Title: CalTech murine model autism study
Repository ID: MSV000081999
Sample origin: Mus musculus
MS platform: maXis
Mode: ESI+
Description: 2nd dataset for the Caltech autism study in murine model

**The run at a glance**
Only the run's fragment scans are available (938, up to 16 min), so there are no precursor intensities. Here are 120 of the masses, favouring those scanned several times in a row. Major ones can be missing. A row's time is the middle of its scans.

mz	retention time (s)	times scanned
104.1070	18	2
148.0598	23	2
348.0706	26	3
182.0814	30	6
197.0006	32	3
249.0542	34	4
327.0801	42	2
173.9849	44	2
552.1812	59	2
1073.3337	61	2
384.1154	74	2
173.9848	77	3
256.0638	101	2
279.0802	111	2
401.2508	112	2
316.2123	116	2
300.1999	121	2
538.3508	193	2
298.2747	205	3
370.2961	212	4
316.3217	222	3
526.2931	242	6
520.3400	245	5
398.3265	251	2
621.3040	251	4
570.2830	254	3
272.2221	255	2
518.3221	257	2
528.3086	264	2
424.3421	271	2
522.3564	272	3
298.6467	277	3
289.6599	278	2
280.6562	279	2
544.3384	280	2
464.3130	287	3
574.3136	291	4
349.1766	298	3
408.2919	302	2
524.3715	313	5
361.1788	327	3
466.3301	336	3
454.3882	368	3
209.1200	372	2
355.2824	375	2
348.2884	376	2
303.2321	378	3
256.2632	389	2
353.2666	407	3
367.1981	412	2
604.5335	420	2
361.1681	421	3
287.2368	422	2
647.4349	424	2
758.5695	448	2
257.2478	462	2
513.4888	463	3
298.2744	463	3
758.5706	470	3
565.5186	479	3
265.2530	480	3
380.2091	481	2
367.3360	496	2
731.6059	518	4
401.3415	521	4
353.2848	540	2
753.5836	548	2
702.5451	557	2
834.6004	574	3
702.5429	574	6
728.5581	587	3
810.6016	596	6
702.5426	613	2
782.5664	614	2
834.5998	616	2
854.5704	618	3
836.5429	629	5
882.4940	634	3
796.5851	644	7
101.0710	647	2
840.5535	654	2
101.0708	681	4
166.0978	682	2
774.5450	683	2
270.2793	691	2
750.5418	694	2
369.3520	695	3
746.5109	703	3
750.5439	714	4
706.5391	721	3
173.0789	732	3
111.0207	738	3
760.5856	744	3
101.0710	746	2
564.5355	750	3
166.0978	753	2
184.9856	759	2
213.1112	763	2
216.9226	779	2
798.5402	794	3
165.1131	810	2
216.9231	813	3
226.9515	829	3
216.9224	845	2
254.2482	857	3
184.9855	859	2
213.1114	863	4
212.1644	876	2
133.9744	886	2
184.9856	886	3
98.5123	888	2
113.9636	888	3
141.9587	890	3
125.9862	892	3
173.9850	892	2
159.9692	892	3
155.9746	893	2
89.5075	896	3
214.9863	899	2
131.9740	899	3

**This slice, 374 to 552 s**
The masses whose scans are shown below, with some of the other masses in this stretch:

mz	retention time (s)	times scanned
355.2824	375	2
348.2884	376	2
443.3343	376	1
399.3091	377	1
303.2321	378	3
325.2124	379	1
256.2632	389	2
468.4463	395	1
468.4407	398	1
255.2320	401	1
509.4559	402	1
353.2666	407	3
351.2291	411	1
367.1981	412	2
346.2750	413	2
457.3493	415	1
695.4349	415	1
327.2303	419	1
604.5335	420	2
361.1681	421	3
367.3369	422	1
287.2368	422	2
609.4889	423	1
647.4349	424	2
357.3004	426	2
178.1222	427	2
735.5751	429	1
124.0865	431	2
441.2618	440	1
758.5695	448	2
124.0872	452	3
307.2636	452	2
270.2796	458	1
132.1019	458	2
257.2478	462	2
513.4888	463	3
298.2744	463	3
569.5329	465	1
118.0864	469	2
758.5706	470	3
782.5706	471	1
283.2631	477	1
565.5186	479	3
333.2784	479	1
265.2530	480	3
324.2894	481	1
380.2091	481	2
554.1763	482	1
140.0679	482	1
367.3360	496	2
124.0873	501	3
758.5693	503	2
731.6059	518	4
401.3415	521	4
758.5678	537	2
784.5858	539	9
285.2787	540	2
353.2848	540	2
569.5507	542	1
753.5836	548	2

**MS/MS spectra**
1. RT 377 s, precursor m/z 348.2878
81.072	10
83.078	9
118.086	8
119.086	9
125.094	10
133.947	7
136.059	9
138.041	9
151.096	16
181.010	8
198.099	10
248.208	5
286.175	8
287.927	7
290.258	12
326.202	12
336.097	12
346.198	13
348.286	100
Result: Best ion formula, uncertain: C20H39NNaO2+. Another ion of the same compound would help confirm this.

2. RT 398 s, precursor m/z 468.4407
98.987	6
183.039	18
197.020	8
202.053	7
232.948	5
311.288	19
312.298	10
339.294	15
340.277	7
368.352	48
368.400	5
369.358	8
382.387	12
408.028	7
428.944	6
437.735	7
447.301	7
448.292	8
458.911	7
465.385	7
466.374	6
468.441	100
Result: Best ion formula, uncertain: C29H58NO3+. A better scan would help confirm this.

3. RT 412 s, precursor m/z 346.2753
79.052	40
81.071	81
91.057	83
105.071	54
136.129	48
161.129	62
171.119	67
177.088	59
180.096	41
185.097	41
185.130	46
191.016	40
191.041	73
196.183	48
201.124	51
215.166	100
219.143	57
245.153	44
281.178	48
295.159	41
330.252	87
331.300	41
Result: Best ion formula, uncertain: C22H36NO2+. A better scan would help confirm this. Much of the strong signal is not assigned to this ion.

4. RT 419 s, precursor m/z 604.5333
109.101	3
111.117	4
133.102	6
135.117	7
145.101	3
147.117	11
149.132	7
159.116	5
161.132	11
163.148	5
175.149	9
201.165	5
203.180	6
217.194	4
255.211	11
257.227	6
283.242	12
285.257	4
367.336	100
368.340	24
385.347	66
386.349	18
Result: Low-mass fragments fit 147.117 C11H15+, 135.117 C10H15+, 133.102 C10H13+.

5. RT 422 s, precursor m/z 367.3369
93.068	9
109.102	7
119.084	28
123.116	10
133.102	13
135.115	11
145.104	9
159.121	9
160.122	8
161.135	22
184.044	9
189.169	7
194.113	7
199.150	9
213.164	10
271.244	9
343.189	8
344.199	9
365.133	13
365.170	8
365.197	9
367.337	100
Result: Ion formula C27H43+; adduct and structure open. A better scan would help confirm this.

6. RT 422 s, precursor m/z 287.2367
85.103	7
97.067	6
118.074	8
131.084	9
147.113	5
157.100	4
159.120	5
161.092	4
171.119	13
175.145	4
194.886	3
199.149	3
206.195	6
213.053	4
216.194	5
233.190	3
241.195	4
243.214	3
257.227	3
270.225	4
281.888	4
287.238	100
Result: Best ion formula, uncertain: C20H31O+.

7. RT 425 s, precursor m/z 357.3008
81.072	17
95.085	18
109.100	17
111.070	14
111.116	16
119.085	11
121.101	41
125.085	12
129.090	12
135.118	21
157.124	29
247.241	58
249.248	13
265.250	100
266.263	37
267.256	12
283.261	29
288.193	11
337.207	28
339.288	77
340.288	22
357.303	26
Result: Ion formula C21H41O4+; adduct and structure open. A better scan would help confirm this.

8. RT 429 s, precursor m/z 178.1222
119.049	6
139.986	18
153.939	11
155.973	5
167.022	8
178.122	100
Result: Best ion formula, uncertain: C11H16NO+. A better scan would help confirm this.

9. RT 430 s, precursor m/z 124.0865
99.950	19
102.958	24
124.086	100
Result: Best ion formula, uncertain: C6H10N3+. A better scan would help confirm this.

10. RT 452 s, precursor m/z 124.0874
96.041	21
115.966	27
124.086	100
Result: Best ion formula, uncertain: C6H10N3+. A better scan would help confirm this.

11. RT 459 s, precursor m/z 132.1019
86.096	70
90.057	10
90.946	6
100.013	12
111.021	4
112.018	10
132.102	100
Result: Likely formula C6H13NO2 ([M+H]+, ion C6H14NO2+). Likely class: Carboxylic acids and derivatives. A better scan would help confirm this.
Peaks:
132.102 C6H14NO2+ (precursor)
86.096 C5H12N+ loss of CH2O2
Chance of each structure for C6H13NO2 [M+H]+:
Leucine, CC(C)CC(N)C(=O)O 0.45
Isoleucine, CCC(C)C(N)C(=O)O 0.09
not listed 0.46

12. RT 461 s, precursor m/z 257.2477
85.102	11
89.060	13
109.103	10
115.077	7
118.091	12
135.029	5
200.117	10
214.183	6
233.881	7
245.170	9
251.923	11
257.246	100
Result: Ion formula C16H33O2+; adduct and structure open. May be an in-source fragment.

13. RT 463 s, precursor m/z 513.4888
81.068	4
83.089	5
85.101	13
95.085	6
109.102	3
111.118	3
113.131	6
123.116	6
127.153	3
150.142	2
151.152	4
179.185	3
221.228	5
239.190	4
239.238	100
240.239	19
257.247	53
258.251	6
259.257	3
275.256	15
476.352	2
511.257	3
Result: Best ion formula, uncertain: C32H65O4+. A better scan would help confirm this.
Peaks:
257.247 C16H33O2+
239.238 C16H31O+
123.116 C9H15+
95.085 C7H11+
85.101 C6H13+

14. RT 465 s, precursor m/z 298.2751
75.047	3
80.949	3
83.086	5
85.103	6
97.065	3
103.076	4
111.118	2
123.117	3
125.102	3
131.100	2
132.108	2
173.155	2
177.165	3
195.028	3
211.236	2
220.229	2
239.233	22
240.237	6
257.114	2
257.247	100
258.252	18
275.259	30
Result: Ion formula C18H36NO2+; adduct and structure open. A better scan would help confirm this.
Peaks:
257.247 C16H33O2+ loss of C2H3N
83.086 C6H11+

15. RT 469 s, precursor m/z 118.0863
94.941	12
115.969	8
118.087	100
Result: Best ion formula, uncertain: C5H12NO2+.

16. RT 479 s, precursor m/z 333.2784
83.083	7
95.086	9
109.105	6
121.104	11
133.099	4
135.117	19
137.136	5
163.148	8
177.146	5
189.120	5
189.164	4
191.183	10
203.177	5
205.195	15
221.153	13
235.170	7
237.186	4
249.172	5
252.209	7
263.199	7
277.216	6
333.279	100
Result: Ion formula C22H37O2+; adduct and structure open.

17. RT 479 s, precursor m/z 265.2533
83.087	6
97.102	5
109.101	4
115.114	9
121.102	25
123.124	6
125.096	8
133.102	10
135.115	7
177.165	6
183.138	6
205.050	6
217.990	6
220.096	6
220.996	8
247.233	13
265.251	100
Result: Low-mass fragments fit 125.096 C8H13O+, 109.101 C8H13+.

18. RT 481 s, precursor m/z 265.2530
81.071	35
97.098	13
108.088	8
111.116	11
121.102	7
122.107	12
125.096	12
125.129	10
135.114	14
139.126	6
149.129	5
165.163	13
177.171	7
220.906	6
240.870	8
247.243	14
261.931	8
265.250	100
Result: Precursor loses H2O to 247.243. Low-mass fragments fit 125.096 C8H13O+, 121.102 C9H13+.

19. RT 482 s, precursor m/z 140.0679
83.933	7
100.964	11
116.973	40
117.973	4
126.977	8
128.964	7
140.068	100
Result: Best ion formula, uncertain: C5H11NNaO2+. Another ion of the same compound would help confirm this.

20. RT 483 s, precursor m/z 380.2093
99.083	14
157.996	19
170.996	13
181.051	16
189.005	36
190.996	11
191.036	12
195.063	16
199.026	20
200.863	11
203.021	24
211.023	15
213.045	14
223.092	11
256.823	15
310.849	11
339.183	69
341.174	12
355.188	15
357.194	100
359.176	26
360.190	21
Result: No confident match or formula.

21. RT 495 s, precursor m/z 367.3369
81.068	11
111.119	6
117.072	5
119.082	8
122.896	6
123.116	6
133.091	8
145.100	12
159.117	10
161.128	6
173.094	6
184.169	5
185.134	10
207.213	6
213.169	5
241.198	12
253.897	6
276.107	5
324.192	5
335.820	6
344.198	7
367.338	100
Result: Best ion formula, uncertain: C27H43+. A better scan would help confirm this.

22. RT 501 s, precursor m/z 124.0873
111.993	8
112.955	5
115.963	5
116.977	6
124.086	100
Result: Ion formula C6H10N3+; adduct and structure open. A better scan would help confirm this.

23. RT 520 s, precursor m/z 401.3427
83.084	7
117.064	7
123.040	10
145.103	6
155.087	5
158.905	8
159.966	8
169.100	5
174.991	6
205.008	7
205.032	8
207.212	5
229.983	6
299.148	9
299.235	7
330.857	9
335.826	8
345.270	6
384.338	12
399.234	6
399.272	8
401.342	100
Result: Best ion formula, uncertain: C27H45O2+. A better scan would help confirm this.

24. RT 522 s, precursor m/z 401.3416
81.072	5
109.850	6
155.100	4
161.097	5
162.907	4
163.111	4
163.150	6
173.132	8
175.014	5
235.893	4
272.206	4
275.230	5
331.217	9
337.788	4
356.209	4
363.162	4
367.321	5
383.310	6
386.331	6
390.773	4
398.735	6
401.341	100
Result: Best ion formula, uncertain: C27H45O2+.

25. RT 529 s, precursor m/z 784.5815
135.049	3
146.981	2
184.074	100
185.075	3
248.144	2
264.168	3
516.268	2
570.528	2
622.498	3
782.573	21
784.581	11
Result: Best ion formula, uncertain: C42H84NNaO8P+. Another ion of the same compound would help confirm this.

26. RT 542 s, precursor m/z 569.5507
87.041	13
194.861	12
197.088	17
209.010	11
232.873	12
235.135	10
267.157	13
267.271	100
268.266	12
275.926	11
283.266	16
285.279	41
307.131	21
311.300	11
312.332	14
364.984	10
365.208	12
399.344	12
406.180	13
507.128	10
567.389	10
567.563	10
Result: Best ion formula, uncertain: C36H73O4+.

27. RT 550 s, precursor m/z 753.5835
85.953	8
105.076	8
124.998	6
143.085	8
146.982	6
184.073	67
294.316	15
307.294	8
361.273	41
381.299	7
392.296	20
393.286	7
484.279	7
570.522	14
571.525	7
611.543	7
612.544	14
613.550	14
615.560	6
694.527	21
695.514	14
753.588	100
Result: Not annotated.

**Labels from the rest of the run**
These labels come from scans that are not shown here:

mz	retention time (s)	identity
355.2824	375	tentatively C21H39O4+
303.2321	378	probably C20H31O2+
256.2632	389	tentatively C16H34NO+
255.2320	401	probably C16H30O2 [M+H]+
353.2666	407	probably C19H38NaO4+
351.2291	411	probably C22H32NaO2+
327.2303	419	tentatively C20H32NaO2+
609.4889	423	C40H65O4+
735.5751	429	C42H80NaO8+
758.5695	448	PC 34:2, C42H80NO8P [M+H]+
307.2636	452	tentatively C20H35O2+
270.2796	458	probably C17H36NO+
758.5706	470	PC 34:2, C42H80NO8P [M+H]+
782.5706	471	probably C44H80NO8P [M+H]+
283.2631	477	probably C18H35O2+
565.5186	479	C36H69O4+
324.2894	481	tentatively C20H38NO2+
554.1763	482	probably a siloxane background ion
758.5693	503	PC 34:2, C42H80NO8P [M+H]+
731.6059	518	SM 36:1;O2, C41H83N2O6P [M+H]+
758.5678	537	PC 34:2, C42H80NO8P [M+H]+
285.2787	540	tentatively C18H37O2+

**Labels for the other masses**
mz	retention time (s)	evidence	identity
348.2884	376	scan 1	tentatively C20H39NNaO2+
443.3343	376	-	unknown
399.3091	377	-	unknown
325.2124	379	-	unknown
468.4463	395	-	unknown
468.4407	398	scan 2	tentatively C29H58NO3+
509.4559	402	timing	probably [2M+H]+ of the molecule that gives 255.2320 (C16H30O2)
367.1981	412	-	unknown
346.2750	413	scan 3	tentatively C22H36NO2+ (the spectrum may be mixed)
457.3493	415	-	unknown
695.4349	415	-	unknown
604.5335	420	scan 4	unknown
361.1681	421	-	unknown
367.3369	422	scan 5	probably C27H43+
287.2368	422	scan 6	tentatively C20H31O+
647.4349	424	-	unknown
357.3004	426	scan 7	probably C21H41O4+
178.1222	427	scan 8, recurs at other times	tentatively C11H16NO+ (perhaps background, or a peak's tail)
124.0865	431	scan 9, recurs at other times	tentatively C6H10N3+ (perhaps background, or a peak's tail)
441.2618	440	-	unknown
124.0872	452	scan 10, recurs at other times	tentatively C6H10N3+ (perhaps background, or a peak's tail)
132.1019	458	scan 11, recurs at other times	probably C6H13NO2 [M+H]+ (perhaps background, or a peak's tail)
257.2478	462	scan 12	probably C16H33O2+
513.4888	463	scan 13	tentatively C32H65O4+
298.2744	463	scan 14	probably C18H36NO2+
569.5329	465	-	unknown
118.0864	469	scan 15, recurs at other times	tentatively C5H12NO2+ (perhaps background, or a peak's tail)
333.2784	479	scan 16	probably C22H37O2+
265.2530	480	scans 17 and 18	unknown
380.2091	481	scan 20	unknown
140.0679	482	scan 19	tentatively C5H11NNaO2+
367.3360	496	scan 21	tentatively C27H43+
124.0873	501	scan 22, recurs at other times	probably C6H10N3+ (perhaps background, or a peak's tail)
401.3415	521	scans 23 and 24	tentatively C27H45O2+
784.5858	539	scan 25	tentatively C42H84NNaO8P+
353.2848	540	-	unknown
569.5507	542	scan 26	tentatively C36H73O4+
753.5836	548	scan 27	unknown

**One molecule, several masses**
- At 401 s, 2 masses probably come from one molecule, C16H30O2: 255.2320 [M+H]+ and 509.4559 [2M+H]+.